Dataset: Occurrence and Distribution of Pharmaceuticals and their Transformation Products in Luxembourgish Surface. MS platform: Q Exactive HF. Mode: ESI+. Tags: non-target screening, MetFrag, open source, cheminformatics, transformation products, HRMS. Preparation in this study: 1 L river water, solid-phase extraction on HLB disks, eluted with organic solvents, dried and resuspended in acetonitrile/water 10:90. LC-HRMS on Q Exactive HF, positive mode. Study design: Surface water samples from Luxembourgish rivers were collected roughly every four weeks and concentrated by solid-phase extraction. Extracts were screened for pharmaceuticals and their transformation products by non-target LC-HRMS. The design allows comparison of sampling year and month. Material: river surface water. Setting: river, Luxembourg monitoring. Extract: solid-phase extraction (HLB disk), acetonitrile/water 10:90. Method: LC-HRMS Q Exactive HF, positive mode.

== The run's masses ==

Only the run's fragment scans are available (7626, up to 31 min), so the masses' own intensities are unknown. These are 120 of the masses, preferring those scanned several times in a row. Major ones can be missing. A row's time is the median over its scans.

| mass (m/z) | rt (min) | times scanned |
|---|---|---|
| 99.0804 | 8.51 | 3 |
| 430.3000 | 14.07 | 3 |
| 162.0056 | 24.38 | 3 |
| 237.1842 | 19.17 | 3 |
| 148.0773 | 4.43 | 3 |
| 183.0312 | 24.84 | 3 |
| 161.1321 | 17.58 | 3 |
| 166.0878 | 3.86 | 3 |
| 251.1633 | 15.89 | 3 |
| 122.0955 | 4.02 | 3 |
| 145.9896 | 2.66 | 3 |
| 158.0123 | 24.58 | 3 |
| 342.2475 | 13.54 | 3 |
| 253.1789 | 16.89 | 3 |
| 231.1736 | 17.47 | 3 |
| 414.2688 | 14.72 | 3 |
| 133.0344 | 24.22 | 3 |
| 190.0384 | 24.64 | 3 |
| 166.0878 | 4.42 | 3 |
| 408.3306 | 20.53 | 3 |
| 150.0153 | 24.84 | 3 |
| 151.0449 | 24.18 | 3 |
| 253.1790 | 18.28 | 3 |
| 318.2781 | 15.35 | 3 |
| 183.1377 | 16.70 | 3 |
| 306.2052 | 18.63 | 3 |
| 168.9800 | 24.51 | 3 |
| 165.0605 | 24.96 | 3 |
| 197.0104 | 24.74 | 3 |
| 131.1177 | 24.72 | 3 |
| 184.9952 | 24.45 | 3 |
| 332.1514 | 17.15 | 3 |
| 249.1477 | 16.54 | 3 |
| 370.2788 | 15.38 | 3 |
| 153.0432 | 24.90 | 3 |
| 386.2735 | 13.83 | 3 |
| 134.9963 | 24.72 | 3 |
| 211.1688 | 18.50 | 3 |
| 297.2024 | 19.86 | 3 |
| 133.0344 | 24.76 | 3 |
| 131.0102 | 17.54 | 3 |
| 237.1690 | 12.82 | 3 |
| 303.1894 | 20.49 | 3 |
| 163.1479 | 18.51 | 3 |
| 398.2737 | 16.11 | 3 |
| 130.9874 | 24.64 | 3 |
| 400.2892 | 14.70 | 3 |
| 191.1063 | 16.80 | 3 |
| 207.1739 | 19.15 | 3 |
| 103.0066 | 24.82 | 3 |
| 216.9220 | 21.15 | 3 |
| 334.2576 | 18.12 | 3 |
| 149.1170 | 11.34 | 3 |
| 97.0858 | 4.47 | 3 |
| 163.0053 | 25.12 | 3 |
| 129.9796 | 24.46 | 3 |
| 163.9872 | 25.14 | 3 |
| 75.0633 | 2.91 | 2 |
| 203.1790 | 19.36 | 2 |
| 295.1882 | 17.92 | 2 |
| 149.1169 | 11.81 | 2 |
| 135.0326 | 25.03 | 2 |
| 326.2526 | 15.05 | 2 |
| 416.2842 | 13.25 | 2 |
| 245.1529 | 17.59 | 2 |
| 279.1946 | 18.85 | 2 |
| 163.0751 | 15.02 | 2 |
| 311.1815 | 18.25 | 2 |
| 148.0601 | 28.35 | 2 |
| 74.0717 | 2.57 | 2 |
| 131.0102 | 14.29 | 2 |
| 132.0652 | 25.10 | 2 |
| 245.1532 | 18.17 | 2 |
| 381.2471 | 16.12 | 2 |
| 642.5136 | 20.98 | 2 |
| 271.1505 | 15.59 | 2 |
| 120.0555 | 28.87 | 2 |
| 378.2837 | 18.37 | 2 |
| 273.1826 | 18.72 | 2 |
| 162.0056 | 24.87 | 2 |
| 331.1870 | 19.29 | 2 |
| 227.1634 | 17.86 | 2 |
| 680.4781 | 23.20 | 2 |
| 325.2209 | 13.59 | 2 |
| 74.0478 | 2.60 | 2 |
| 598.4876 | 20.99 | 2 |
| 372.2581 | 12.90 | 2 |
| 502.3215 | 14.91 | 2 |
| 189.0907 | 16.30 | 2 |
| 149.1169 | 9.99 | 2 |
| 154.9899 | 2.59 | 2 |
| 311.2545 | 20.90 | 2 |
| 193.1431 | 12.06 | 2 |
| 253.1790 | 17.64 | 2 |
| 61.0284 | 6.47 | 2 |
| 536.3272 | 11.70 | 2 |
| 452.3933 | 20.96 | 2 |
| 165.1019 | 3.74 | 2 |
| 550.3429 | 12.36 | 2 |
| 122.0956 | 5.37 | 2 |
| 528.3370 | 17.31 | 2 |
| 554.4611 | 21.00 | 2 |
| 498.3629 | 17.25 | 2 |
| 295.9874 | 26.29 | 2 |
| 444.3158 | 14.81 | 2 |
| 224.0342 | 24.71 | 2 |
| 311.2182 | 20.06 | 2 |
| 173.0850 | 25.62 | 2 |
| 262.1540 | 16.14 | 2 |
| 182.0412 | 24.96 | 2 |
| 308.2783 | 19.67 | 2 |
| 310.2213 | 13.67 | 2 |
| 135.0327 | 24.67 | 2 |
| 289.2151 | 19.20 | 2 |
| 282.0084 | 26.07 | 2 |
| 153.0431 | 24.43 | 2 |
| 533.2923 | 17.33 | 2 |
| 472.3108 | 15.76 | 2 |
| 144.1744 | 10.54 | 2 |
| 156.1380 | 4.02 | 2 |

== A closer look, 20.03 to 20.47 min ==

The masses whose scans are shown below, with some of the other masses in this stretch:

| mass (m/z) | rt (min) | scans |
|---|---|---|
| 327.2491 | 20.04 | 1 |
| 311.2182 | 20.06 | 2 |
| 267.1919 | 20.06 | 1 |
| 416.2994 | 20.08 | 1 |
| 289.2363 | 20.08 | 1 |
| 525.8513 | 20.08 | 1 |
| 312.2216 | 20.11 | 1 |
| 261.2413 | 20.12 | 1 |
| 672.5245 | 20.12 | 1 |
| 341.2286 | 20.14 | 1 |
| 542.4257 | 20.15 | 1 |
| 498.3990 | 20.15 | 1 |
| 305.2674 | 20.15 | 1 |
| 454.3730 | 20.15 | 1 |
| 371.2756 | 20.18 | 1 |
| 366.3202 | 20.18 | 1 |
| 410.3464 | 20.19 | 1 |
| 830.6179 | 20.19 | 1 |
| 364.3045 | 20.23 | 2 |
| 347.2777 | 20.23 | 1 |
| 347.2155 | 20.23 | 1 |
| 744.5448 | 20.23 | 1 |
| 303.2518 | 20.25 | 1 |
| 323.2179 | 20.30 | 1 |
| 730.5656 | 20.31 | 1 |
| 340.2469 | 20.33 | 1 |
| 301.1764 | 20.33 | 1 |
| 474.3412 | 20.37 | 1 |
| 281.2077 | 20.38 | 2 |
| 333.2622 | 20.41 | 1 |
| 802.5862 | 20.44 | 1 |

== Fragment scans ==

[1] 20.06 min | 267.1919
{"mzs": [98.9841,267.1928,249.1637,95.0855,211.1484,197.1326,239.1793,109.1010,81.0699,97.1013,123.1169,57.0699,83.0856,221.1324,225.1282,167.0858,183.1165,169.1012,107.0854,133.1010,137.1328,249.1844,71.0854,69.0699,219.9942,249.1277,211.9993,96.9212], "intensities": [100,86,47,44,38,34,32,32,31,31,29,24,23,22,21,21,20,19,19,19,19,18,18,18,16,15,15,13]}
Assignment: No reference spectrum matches. No confident formula. Low-mass fragments fit 97.1013 C7H13+, 83.0856 C6H11+, 71.0854 C5H11+, 69.0699 C5H9+, 57.0699 C4H9+.

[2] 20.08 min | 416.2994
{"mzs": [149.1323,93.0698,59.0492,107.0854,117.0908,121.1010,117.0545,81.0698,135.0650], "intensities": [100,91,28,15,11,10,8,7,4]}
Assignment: C22H42NO6+; most likely C22H38O6 as [M+NH4]+. No structure assigned.
Peaks: 149.1323 C11H17+ | 135.0650 C5H11O4+ | 121.1010 C9H13+ | 117.0908 C6H13O2+ | 117.0545 C5H9O3+ | 107.0854 C8H11+ | 93.0698 C7H9+ | 81.0698 C6H9+ | 59.0492 C3H7O+

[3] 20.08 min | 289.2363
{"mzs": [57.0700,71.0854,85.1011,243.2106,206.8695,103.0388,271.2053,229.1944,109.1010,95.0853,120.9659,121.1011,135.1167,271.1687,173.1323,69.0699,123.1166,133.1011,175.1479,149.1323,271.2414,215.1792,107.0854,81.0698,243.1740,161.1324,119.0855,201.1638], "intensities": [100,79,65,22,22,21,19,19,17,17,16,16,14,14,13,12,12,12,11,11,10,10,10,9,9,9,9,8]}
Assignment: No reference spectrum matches. Candidate ion formulas, none certain: C16H33O4+ 0.25. Low-mass fragments fit 103.0388 C4H7O3+, 85.1011 C6H13+, 81.0698 C6H9+, 71.0854 C5H11+, 69.0699 C5H9+, 57.0700 C4H9+.

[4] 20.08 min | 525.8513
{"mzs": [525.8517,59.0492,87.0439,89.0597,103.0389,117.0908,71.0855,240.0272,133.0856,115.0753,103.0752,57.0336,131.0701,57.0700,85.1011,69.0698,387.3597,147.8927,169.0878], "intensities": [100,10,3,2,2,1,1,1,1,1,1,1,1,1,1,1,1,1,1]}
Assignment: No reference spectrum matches. No confident formula. Low-mass fragments fit 103.0389 C4H7O3+, 89.0597 C4H9O2+, 87.0439 C4H7O2+, 85.1011 C6H13+, 71.0855 C5H11+, 69.0698 C5H9+, 59.0492 C3H7O+, 57.0700 C4H9+, 57.0336 C3H5O+.

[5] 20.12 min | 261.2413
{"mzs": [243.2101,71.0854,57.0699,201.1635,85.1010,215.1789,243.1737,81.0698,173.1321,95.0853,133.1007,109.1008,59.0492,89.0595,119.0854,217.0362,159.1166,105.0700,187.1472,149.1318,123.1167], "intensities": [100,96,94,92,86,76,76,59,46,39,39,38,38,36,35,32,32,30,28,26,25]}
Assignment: Ion formula probably C15H33O3+. This spectrum alone may not be enough to confirm it.

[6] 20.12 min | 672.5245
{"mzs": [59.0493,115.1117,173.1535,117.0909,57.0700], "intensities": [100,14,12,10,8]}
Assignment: C34H74NO11+; most likely C34H70O11 as [M+NH4]+. No structure assigned. Likely class: Organooxygen compounds.
Peaks: 173.1535 C10H21O2+ | 117.0909 C6H13O2+ | 115.1117 C7H15O+ | 59.0493 C3H7O+ | 57.0700 C4H9+
Ranked candidates for C34H70O11 [M+NH4]+: 20% CCCCOC(C)COC(C)COC(C)COC(C)COC(C)COC(C)COC(C)COC(C)COC(C)COC(C)CO | 18% CCCCOCC(C)OCC(C)OCC(C)OCC(C)OCC(C)OCC(C)OCC(C)OCC(C)OCC(C)OCC(C)O (in silico) | 62% not listed

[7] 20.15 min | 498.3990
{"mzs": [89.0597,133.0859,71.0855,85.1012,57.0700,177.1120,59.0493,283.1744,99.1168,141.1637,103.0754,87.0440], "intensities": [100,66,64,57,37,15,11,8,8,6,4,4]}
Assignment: Tentatively CCCCCCCCCCCOCCOCCOCCOCCOCCOCCOCCO or a related isomer (C25H52O8, [M+NH4]+). Likely class: Organooxygen compounds.
Peaks: 283.1744 C12H27O7+ | 177.1120 C8H17O4+ | 141.1637 C10H21+ | 133.0859 C6H13O3+ | 103.0754 C5H11O2+ | 99.1168 C7H15+ | 89.0597 C4H9O2+ | 87.0440 C4H7O2+ | 85.1012 C6H13+ | 71.0855 C5H11+ | 59.0493 C3H7O+ | 57.0700 C4H9+

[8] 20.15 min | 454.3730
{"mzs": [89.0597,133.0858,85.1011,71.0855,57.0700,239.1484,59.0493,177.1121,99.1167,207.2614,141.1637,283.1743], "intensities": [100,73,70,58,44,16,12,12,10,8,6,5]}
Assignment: C23H52NO7+; most likely C23H48O7 as [M+NH4]+. No structure assigned. Likely class: Organooxygen compounds.
Peaks: 283.1743 C12H27O7+ | 239.1484 C10H23O6+ | 177.1121 C8H17O4+ | 141.1637 C10H21+ | 133.0858 C6H13O3+ | 99.1167 C7H15+ | 89.0597 C4H9O2+ | 85.1011 C6H13+ | 71.0855 C5H11+ | 59.0493 C3H7O+ | 57.0700 C4H9+
Ranked candidates for C23H48O7 [M+NH4]+: 17% CCCCCCCCCCOCC(C)OCCOCCOCCOCCOCCO (in silico) | 83% not listed

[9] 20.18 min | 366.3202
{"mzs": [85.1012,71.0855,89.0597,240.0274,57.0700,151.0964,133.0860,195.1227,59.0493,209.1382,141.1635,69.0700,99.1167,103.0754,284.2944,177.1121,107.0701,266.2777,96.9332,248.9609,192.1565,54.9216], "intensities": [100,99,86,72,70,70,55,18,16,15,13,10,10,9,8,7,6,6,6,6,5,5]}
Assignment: C19H44NO5+; most likely C19H40O5 as [M+NH4]+. No structure assigned. Likely class: Organooxygen compounds.
Peaks: 284.2944 C18H38NO+ | 209.1382 C9H21O5+ | 195.1227 C8H19O5+ | 151.0964 C6H15O4+ | 141.1635 C10H21+ | 107.0701 C4H11O3+ | 103.0754 C5H11O2+ | 99.1167 C7H15+ | 85.1012 C6H13+ | 71.0855 C5H11+ | 69.0700 C5H9+ | 59.0493 C3H7O+ | 57.0700 C4H9+

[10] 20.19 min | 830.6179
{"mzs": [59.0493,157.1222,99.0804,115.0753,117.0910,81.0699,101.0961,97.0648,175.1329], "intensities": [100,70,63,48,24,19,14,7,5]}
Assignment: Ion formula probably C42H88NO14+.
Peaks: 175.1329 C9H19O3+ | 157.1222 C9H17O2+ | 117.0910 C6H13O2+ | 115.0753 C6H11O2+ | 101.0961 C6H13O+ | 99.0804 C6H11O+ | 97.0648 C6H9O+ | 81.0699 C6H9+ | 59.0493 C3H7O+

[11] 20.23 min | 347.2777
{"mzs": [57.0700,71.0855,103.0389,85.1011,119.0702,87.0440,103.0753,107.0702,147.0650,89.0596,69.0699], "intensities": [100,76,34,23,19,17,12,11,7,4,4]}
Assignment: C19H39O5+; most likely C19H38O5 as [M+H]+. No structure assigned.
Peaks: 147.0650 C6H11O4+ | 119.0702 C5H11O3+ | 107.0702 C4H11O3+ | 103.0753 C5H11O2+ | 103.0389 C4H7O3+ | 87.0440 C4H7O2+ | 85.1011 C6H13+ | 71.0855 C5H11+ | 69.0699 C5H9+ | 57.0700 C4H9+
Ranked candidates for C19H38O5 [M+H]+: 48% 2-[2-(2-tridecoxyethoxy)ethoxy]acetic acid, CCCCCCCCCCCCCOCCOCCOCC(=O)O | 52% not listed

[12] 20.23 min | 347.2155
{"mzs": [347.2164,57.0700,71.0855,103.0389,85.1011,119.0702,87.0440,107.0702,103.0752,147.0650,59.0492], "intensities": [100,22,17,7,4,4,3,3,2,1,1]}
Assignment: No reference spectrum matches. Candidate ion formulas, none certain: C16H31N2O6+ 0.21. Low-mass fragments fit 119.0702 C5H11O3+, 107.0702 C4H11O3+, 103.0389 C4H7O3+, 87.0440 C4H7O2+, 85.1011 C6H13+, 71.0855 C5H11+, 57.0700 C4H9+.

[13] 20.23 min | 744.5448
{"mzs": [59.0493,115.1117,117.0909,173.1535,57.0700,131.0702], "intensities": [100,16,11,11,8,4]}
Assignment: Ion formula probably C37H78NO13+.
Peaks: 173.1535 C10H21O2+ | 131.0702 C6H11O3+ | 117.0909 C6H13O2+ | 115.1117 C7H15O+ | 59.0493 C3H7O+ | 57.0700 C4H9+

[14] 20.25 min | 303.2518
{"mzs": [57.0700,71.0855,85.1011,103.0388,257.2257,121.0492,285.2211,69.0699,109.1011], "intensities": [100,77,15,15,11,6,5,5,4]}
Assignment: C17H35O4+; most likely C17H34O4 as [M+H]+. No structure assigned.
Peaks: 121.0492 C4H9O4+ | 109.1011 C8H13+ | 103.0388 C4H7O3+ | 85.1011 C6H13+ | 71.0855 C5H11+ | 69.0699 C5H9+ | 57.0700 C4H9+

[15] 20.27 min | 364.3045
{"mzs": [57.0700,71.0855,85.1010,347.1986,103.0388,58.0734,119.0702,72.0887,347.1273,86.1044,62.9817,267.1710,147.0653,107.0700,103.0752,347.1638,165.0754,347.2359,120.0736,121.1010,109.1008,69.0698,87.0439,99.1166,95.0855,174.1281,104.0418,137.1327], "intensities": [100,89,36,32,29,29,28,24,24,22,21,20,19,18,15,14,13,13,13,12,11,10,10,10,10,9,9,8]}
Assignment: Comes out with scan 11, and together they fit one molecule, C19H38O5, as [M+H]+ there and [M+NH4]+ here. That would make the ion C19H42NO5+.
Peaks: 174.1281 C12H16N+ | 165.0754 C6H13O5+ | 147.0653 C6H11O4+ | 137.1327 C10H17+ | 121.1010 C9H13+ | 119.0702 C5H11O3+ | 109.1008 C8H13+ | 107.0700 C4H11O3+ | 103.0752 C5H11O2+ | 103.0388 C4H7O3+ | 99.1166 C7H15+ | 95.0855 C7H11+ | 87.0439 C4H7O2+ | 85.1010 C6H13+ | 71.0855 C5H11+ | 69.0698 C5H9+ | 57.0700 C4H9+

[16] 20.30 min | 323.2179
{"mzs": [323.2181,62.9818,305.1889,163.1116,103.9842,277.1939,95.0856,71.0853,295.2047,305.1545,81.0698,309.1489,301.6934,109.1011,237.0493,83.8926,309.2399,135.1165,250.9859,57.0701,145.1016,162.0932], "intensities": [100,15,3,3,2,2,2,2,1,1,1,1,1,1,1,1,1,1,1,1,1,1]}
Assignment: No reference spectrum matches. No confident formula. Low-mass fragments fit 109.1011 C8H13+, 95.0856 C7H11+, 81.0698 C6H9+, 71.0853 C5H11+, 57.0701 C4H9+.

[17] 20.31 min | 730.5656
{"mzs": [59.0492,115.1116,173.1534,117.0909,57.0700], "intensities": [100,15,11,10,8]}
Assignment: C37H80NO12+; most likely C37H76O12 as [M+NH4]+. No structure assigned. Likely class: Organooxygen compounds.
Peaks: 173.1534 C10H21O2+ | 117.0909 C6H13O2+ | 115.1116 C7H15O+ | 59.0492 C3H7O+ | 57.0700 C4H9+
Ranked candidates for C37H76O12 [M+NH4]+: 35% CCCCOCC(C)OCC(C)OCC(C)OCC(C)OCC(C)OCC(C)OCC(C)OCC(C)OCC(C)OCC(C)OCC(C)O | 20% CCCCOC(C)COC(C)COC(C)COC(C)COC(C)COC(C)COC(C)COC(C)COC(C)COC(C)COC(C)CO | 3% CCCCOCCCOCCCOCCCOCCCOCCCOCCCOCCCOCCCOCCCOCCCOCCCO | 42% not listed

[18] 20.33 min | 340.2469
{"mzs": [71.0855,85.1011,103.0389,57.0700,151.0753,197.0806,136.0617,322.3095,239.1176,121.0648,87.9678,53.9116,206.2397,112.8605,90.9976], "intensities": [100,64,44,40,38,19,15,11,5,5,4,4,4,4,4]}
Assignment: C19H34NO4+; most likely C19H30O4 as [M+NH4]+. No structure assigned.
Peaks: 197.0806 C10H13O4+ | 151.0753 C9H11O2+ | 121.0648 C8H9O+ | 103.0389 C4H7O3+ | 85.1011 C6H13+ | 71.0855 C5H11+ | 57.0700 C4H9+

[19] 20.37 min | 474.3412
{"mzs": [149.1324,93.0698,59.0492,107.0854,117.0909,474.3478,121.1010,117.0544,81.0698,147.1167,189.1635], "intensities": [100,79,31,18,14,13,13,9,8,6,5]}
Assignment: Ion formula probably C25H48NO7+.
Peaks: 474.3478 precursor | 189.1635 C14H21+ | 149.1324 C11H17+ | 147.1167 C11H15+ | 121.1010 C9H13+ | 117.0909 C6H13O2+ | 117.0544 C5H9O3+ | 107.0854 C8H11+ | 93.0698 C7H9+ | 81.0698 C6H9+ | 59.0492 C3H7O+

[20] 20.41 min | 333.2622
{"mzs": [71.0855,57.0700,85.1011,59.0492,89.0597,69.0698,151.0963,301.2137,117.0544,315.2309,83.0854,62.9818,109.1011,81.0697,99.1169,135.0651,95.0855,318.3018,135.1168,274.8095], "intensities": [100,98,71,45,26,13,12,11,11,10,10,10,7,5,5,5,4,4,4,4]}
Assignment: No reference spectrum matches. Candidate ion formulas, none certain: C18H37O5+ 0.51. Top candidate: [M+H]+ of C18H36O5. If C18H37O5+: fragment formulas: 151.0963 C6H15O4+, 135.1168 C10H15+, 135.0651 C5H11O4+, 117.0544 C5H9O3+, 109.1011 C8H13+, 99.1169 C7H15+, 95.0855 C7H11+, 85.1011 C6H13+, 83.0854 C6H11+, 81.0697 C6H9+, 71.0855 C5H11+, 69.0698 C5H9+, 59.0492 C3H7O+, 57.0700 C4H9+.

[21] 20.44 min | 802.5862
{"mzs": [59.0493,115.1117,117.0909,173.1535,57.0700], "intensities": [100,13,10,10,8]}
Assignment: Ion formula probably C40H84NO14+. This ion alone may not settle the call.
Peaks: 173.1535 C10H21O2+ | 117.0909 C6H13O2+ | 115.1117 C7H15O+ | 59.0493 C3H7O+ | 57.0700 C4H9+

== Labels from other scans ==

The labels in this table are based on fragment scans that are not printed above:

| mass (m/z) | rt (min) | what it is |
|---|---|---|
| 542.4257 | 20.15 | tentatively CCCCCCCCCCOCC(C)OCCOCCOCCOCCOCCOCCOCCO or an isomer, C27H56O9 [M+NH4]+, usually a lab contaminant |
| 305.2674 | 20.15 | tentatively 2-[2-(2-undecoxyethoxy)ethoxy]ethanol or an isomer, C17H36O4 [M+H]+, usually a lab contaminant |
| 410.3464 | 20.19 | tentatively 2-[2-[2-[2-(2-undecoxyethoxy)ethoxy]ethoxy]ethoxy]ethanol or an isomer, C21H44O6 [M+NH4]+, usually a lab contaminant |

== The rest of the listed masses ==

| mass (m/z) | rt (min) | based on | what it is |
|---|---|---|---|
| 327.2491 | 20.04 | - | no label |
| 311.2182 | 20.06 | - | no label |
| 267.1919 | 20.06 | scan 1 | no label |
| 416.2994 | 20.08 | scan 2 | probably C22H38O6 [M+NH4]+ |
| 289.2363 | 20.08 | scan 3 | no label |
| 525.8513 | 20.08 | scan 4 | no label |
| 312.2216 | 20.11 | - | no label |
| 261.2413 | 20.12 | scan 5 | tentatively C15H33O3+ |
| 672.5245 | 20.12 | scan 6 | probably C34H70O11 [M+NH4]+ |
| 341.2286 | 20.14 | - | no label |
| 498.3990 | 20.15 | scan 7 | tentatively CCCCCCCCCCCOCCOCCOCCOCCOCCOCCOCCO or an isomer, C25H52O8 [M+NH4]+, usually a lab contaminant |
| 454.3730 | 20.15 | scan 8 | probably C23H48O7 [M+NH4]+, in a PEG-type series, so probably a contaminant |
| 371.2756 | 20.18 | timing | probably [M+Na]+ of the molecule that gives 366.3202 (C19H40O5), in a PEG-type series, so probably a contaminant |
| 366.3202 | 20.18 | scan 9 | probably C19H40O5 [M+NH4]+, in a PEG-type series, so probably a contaminant |
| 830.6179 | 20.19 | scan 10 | tentatively C42H88NO14+ |
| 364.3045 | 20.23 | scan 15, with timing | probably [M+NH4]+ of the molecule that gives 347.2777 (C19H38O5) |
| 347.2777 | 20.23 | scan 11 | probably C19H38O5 [M+H]+ |
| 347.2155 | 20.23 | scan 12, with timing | probably [M+2Na-H]+ of the molecule that gives 303.2518 (C17H34O4) |
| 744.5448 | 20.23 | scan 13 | tentatively C37H78NO13+ |
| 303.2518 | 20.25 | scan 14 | probably C17H34O4 [M+H]+ |
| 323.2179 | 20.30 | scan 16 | no label |
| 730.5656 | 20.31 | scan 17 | probably C37H76O12 [M+NH4]+, in a PEG-type series, so probably a contaminant |
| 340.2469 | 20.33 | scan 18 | probably C19H30O4 [M+NH4]+ |
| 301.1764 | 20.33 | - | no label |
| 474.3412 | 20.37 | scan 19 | tentatively C25H48NO7+ |
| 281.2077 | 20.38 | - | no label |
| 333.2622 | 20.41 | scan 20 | no label |
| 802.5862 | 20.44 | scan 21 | tentatively C40H84NO14+ |

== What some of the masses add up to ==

- At 20.18 min, 2 masses probably come from one molecule, C19H40O5, in a PEG-type series, so probably a contaminant: 366.3202 [M+NH4]+ and 371.2756 [M+Na]+.
- At 20.23 min, 2 masses probably come from one molecule, C19H38O5: 347.2777 [M+H]+ and 364.3045 [M+NH4]+.
- At 20.25 min, 2 masses probably come from one molecule, C17H34O4: 303.2518 [M+H]+ and 347.2155 [M+2Na-H]+.